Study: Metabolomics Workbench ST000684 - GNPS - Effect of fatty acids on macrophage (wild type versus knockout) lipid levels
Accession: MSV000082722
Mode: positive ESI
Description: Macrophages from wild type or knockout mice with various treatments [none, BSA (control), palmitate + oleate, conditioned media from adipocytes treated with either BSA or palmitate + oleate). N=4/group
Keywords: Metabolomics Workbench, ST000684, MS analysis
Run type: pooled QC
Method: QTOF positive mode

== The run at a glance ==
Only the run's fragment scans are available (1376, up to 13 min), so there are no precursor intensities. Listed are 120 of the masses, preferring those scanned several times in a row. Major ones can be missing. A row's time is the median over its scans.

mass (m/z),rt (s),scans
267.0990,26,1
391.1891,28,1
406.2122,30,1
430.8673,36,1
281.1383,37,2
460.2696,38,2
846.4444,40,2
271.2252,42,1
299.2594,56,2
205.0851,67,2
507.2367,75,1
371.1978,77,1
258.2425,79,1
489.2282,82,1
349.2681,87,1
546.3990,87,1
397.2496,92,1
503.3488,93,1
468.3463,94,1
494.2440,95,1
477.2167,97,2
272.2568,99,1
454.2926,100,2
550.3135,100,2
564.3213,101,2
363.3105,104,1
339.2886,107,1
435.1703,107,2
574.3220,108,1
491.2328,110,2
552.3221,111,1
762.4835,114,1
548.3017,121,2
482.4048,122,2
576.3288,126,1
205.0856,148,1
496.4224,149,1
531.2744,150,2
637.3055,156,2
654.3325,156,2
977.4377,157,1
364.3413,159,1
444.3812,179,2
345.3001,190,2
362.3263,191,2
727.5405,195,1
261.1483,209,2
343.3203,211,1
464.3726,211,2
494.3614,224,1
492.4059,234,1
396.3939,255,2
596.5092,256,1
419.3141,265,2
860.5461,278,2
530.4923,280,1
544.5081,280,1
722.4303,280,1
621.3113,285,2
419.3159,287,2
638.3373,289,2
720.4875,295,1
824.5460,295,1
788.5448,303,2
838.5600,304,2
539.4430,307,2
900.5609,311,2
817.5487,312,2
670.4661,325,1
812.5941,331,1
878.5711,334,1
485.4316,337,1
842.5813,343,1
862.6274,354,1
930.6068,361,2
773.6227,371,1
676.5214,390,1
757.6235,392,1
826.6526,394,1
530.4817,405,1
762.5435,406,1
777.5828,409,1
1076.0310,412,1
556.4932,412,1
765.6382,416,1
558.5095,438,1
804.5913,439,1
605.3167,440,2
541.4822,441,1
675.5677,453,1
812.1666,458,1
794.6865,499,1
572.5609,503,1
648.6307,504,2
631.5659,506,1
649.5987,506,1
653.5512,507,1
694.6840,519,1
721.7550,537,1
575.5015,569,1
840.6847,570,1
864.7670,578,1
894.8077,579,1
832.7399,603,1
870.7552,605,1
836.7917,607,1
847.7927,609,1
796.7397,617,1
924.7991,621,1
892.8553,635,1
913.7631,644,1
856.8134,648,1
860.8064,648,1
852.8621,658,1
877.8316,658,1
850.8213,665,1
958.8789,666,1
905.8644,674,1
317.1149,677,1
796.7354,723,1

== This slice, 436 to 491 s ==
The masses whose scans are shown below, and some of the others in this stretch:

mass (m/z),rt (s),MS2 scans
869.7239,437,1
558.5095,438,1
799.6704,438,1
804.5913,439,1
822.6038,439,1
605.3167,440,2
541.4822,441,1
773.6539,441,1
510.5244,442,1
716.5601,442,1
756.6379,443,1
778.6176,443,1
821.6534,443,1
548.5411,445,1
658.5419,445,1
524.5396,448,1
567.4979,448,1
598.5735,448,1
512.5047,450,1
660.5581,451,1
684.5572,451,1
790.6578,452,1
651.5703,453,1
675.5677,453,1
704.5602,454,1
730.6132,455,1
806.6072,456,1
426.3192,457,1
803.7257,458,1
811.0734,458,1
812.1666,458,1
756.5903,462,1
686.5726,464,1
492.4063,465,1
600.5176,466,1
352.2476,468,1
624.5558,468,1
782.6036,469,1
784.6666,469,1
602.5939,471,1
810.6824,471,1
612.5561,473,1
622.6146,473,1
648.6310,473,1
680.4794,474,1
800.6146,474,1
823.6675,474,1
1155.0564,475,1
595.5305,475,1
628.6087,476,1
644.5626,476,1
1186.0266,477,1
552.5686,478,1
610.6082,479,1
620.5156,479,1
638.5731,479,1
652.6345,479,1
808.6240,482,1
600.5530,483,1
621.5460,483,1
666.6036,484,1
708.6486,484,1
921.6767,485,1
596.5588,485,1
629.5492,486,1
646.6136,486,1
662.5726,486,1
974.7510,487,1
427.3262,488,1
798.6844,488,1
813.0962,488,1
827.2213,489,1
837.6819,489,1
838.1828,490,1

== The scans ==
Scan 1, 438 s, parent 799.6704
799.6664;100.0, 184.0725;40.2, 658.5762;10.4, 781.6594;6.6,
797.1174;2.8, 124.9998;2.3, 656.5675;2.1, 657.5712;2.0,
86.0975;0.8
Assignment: Fragments are those of a sphingomyelin. Mass fits SM 41:2;O2, C46H91N2O6P, as [M+H]+.

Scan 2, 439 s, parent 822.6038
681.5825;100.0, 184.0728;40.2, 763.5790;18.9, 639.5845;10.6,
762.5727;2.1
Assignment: The ion is C47H85NO8P+. Estimated probability 0.92. Likely class: Glycerophospholipids.

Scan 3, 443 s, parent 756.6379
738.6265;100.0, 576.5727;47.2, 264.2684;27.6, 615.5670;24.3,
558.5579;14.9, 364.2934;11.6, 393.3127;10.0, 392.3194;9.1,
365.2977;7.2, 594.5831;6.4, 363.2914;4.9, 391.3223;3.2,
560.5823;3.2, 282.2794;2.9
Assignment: Lipid HexCer 38:1;O2 (C44H85NO8, [M+H]+); chains and positions are not fixed. Estimated probability 0.97.

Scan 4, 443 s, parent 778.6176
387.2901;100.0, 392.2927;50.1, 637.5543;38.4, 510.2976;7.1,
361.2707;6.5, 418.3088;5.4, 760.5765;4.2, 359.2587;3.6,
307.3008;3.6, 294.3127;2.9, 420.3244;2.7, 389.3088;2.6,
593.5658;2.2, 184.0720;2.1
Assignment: Elutes with scan 3, and together they fit one molecule, C44H85NO8, as [M+H]+ there and [M+Na]+ here. Lipid HexCer 38:1;O2 (C44H85NO8, [M+Na]+); chains and positions are not fixed. Another ion of the same compound would help confirm this. Estimated probability 0.90.

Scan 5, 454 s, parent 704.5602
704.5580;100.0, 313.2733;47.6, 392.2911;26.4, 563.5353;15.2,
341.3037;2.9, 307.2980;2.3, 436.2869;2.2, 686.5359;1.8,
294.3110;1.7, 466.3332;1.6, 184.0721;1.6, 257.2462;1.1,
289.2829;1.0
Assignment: A weak lead: PE O-34:1, C39H78NO7P, [M+H]+. Estimated probability 0.50.

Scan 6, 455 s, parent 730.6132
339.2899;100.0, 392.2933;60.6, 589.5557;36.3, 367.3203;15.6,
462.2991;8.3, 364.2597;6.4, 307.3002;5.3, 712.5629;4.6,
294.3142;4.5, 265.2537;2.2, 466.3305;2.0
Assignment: Tentative formulas, best first: C42H85NO6P+, score 0.52; C49H80NO3+, score 0.45. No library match.

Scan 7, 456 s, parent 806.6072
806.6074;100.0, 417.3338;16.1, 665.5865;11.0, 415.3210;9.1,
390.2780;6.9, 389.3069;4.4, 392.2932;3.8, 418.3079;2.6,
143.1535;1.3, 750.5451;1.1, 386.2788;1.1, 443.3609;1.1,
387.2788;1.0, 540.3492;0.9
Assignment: The ion is C47H85NO7P+. Estimated probability 0.99. Likely class: Glycerophospholipids.

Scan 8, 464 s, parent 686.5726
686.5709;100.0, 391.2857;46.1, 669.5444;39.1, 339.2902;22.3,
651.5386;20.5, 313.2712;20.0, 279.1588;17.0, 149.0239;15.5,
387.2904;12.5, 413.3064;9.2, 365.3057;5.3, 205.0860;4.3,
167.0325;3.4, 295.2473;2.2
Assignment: Fragments are those of a diacylglycerol. Mass fits DG 40:6, C43H72O5, as [M+NH4]+.

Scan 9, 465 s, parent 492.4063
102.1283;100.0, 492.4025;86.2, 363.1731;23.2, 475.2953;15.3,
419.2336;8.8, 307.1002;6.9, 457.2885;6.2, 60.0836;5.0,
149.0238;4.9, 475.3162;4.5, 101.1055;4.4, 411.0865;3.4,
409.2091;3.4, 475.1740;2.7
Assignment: Small ions: 102.1283 C6H16N+. Tentative formulas, best first: C30H54NO4+, score 0.09. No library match.

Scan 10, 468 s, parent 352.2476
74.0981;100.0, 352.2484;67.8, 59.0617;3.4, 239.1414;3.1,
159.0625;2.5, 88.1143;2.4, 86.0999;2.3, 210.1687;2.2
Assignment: Tentative composition C20H34NO4+. A better scan would help confirm this.

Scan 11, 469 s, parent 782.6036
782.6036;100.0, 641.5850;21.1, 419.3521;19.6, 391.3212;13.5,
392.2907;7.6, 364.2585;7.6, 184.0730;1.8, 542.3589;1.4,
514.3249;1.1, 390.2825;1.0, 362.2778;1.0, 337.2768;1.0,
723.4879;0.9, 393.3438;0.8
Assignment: The ion is C45H85NO7P+. Estimated probability 0.98. Likely class: Glycerophospholipids.

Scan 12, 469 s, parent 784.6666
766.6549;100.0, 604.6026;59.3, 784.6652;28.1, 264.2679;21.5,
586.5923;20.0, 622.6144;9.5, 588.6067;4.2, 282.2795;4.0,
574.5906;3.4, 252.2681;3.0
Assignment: Likely formula C46H89NO8 ([M+H]+, ion C46H90NO8+). Estimated probability 1.00.

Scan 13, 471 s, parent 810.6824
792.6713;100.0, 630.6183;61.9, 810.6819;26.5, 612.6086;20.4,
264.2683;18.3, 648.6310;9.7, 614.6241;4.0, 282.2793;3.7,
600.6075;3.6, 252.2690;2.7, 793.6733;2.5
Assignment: Precursor loses H2O to 792.6713, C6H12O6 to 630.6183. A weak lead: HexCer 42:2;O2, C48H91NO8, [M+H]+. Estimated probability 0.55.

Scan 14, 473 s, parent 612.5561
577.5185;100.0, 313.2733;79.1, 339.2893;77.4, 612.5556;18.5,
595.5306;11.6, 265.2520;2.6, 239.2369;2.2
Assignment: Fragments are those of a diacylglycerol. Mass fits DG 16:0_18:1, C37H70O5, as [M+NH4]+.

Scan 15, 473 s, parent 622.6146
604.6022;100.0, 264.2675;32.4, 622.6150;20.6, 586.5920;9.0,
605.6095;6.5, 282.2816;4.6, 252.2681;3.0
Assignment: Likely formula C40H79NO3 ([M+H]+, ion C40H80NO3+). Estimated probability 1.00. Likely class: Sphingolipids.

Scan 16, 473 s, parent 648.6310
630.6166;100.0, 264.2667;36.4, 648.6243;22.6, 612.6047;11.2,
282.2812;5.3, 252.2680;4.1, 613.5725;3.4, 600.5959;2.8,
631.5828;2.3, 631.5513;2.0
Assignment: Likely formula C42H81NO3 ([M+H]+, ion C42H82NO3+). Estimated probability 0.96.

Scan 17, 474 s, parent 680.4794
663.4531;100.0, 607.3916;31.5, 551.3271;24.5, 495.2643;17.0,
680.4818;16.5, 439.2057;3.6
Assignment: Precursor loses NH3 to 663.4531. Tentatively Tris(2,4-di-tert-butylphenyl)phosphate, CC(C)(C)c1ccc(OP(=O)(Oc2ccc(C(C)(C)C)cc2C(C)(C)C)Oc2ccc(C(C)(C)C)cc2C(C)(C)C)c(C(C)(C)C)c1 (C42H63O4P, [M+NH4]+). Estimated probability 0.50. Likely class: Organic phosphoric acids and derivatives.
Chance of each structure for C42H63O4P [M+NH4]+:
Tris(2,4-di-tert-butylphenyl)phosphate, CC(C)(C)c1ccc(OP(=O)(Oc2ccc(C(C)(C)C)cc2C(C)(C)C)Oc2ccc(C(C)(C)C)cc2C(C)(C)C)c(C(C)(C)C)c1 (0.50)
tris(3,5-ditert-butylphenyl) phosphate, CC(C)(C)c1cc(OP(=O)(Oc2cc(C(C)(C)C)cc(C(C)(C)C)c2)Oc2cc(C(C)(C)C)cc(C(C)(C)C)c2)cc(C(C)(C)C)c1 (0.04)
none of these (0.46)

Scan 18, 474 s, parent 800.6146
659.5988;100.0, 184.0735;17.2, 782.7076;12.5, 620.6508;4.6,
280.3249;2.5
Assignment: The ion is C45H87NO8P+. Estimated probability 1.00. Likely class: Glycerophospholipids.

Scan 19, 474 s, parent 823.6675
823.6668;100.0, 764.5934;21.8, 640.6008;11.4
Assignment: Precursor loses C3H9N to 764.5934. Lipid SM 41:1;O2 (C46H93N2O6P, [M+Na]+); chains and positions are not fixed. Estimated probability 0.95.

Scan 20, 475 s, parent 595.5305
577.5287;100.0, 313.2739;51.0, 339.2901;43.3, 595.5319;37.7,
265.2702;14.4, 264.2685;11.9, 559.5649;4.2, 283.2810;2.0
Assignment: Elutes with scan 14, and the two masses fit one molecule, C37H70O5, as [M+NH4]+ there and [M+H]+ here. That would make the ion C37H71O5+.

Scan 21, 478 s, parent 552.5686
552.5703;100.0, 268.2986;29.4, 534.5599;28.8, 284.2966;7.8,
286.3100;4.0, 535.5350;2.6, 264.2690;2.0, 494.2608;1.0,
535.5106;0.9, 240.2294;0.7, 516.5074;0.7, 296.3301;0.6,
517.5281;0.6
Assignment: Likely formula C36H73NO2 ([M+H]+, ion C36H74NO2+). Estimated probability 0.98.

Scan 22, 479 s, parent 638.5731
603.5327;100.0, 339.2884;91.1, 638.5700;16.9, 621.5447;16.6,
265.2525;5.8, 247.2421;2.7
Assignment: Level 3: DG 18:1_18:1 | C39H72O5 | [M+NH4]+. Chain lengths come from the fragments; sn-positions and double-bond positions are open.

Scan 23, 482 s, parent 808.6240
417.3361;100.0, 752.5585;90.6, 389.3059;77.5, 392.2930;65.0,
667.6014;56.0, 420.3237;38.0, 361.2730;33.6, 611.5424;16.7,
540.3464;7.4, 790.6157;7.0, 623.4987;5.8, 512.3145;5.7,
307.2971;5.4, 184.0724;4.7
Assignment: Likely formula C47H86NO7P ([M+H]+, ion C47H87NO7P+). Estimated probability 0.97. Likely class: Glycerophospholipids.

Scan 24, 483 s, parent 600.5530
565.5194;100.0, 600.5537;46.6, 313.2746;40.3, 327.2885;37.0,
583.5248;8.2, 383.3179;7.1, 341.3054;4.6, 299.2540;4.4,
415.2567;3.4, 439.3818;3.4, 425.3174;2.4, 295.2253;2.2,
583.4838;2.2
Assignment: Tentative composition C36H74NO5+.

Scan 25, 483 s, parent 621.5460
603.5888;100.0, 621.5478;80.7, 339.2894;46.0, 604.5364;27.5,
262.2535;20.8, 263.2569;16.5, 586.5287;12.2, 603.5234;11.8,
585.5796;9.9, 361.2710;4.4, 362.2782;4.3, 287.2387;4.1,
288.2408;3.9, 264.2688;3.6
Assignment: Comes out with scan 22, and together they fit one molecule, C39H72O5, as [M+NH4]+ there and [M+H]+ here. That would make the ion C39H73O5+.

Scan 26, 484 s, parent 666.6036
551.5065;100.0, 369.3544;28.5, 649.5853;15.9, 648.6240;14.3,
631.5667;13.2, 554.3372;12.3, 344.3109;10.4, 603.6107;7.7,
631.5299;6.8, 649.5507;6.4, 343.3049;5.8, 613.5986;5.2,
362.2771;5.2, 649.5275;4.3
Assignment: Precursor loses H2O + NH3 to 631.5667. Tentative composition C41H80NO5+. Estimated probability 0.76.

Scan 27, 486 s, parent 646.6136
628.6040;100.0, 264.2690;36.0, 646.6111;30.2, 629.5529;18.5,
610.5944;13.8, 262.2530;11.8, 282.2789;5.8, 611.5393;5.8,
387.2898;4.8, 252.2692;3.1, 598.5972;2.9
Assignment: [M+H]+ of Cer 42:3;O2, C42H79NO3 (rule-based lipid annotation).

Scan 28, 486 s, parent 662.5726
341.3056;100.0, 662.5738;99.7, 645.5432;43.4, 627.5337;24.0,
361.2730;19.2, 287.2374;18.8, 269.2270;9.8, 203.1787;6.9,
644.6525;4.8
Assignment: [M+NH4]+ of DG 18:0_20:4, C41H72O5 (rule-based lipid annotation). Chain lengths come from the fragments; sn-positions and double-bond positions are open.

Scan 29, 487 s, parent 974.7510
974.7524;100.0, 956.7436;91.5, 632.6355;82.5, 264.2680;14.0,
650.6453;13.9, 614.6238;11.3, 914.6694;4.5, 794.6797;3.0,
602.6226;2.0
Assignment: Precursor loses C12H20O10 to 650.6453. The ion is C54H104NO13+. Estimated probability 1.00. Likely class: Sphingolipids.

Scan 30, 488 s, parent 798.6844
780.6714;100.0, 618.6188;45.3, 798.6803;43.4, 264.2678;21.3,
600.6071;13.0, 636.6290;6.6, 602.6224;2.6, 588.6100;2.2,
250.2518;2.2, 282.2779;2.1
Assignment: Likely formula C47H91NO8 ([M+H]+, ion C47H92NO8+). Estimated probability 1.00. Likely class: Sphingolipids.

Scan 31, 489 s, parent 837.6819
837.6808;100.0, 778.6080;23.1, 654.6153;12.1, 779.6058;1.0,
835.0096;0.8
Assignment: Lipid SM 42:1;O2 (C47H95N2O6P, [M+Na]+); chains and positions are not fixed. Estimated probability 0.94.

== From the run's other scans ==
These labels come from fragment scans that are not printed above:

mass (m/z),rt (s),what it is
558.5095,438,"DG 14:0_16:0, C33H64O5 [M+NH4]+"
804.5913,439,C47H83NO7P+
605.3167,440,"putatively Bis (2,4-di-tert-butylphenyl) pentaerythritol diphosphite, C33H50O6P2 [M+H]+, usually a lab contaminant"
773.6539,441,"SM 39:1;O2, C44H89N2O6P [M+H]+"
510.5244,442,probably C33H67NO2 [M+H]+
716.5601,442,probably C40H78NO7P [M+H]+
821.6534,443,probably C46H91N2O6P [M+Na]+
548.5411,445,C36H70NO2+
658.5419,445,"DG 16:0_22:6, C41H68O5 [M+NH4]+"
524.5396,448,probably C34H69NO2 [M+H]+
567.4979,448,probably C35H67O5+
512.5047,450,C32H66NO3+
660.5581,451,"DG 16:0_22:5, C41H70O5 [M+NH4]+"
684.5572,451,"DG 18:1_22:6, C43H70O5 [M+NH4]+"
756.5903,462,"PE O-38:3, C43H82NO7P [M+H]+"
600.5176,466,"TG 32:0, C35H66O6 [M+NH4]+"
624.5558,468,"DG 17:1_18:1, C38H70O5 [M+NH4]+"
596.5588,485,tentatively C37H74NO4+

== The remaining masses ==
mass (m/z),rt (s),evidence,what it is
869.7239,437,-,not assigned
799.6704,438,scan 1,"SM 41:2;O2, C46H91N2O6P [M+H]+"
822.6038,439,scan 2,C47H85NO8P+
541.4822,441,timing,probably [M+H]+ of the molecule that gives 558.5095 (DG 14:0_16:0)
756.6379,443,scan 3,"HexCer 38:1;O2, C44H85NO8 [M+H]+"
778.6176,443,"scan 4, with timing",probably [M+Na]+ of the molecule that gives 756.6379 (HexCer 38:1;O2)
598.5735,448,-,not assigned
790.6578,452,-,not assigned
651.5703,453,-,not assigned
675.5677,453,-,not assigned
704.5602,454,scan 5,"tentatively PE O-34:1, C39H78NO7P [M+H]+"
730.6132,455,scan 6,not assigned
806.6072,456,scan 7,C47H85NO7P+
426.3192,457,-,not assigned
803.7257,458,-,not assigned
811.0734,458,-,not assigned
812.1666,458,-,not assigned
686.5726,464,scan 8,"DG 40:6, C43H72O5 [M+NH4]+"
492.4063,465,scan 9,not assigned
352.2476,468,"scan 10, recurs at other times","tentatively C20H34NO4+ (perhaps background, or a peak's tail)"
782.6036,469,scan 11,C45H85NO7P+
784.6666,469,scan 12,probably C46H89NO8 [M+H]+
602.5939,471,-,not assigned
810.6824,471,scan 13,"tentatively HexCer 42:2;O2, C48H91NO8 [M+H]+"
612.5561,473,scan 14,"DG 16:0_18:1, C37H70O5 [M+NH4]+"
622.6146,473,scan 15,probably C40H79NO3 [M+H]+
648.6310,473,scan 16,probably C42H81NO3 [M+H]+
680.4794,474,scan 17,"tentatively Tris(2,4-di-tert-butylphenyl)phosphate, C42H63O4P [M+NH4]+, usually a lab contaminant"
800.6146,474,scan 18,C45H87NO8P+
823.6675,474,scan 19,"SM 41:1;O2, C46H93N2O6P [M+Na]+"
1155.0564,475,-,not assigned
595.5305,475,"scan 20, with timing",probably [M+H]+ of the molecule that gives 612.5561 (DG 16:0_18:1)
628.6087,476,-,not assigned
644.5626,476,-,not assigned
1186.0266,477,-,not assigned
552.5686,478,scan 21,probably C36H73NO2 [M+H]+
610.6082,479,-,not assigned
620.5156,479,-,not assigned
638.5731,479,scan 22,"DG 18:1_18:1, C39H72O5 [M+NH4]+"
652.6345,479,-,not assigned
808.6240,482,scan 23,probably C47H86NO7P [M+H]+
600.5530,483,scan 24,tentatively C36H74NO5+
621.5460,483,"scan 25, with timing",probably [M+H]+ of the molecule that gives 638.5731 (DG 18:1_18:1)
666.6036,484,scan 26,tentatively C41H80NO5+
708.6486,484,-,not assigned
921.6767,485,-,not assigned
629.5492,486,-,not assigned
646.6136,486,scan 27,"Cer 42:3;O2, C42H79NO3 [M+H]+"
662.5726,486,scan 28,"DG 18:0_20:4, C41H72O5 [M+NH4]+"
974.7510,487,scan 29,C54H104NO13+
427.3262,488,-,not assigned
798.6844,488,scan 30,probably C47H91NO8 [M+H]+
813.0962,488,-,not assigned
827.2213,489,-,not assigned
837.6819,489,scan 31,"SM 42:1;O2, C47H95N2O6P [M+Na]+"
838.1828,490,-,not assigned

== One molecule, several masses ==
- At 438 s, 2 masses probably come from one molecule, DG 14:0_16:0 (C33H64O5): 558.5095 [M+NH4]+ and 541.4822 [M+H]+.
- At 443 s, 2 masses probably come from one molecule, HexCer 38:1;O2 (C44H85NO8): 756.6379 [M+H]+ and 778.6176 [M+Na]+.
- At 473 s, 2 masses probably come from one molecule, DG 16:0_18:1 (C37H70O5): 612.5561 [M+NH4]+ and 595.5305 [M+H]+.
- At 479 s, 2 masses probably come from one molecule, DG 18:1_18:1 (C39H72O5): 638.5731 [M+NH4]+ and 621.5460 [M+H]+.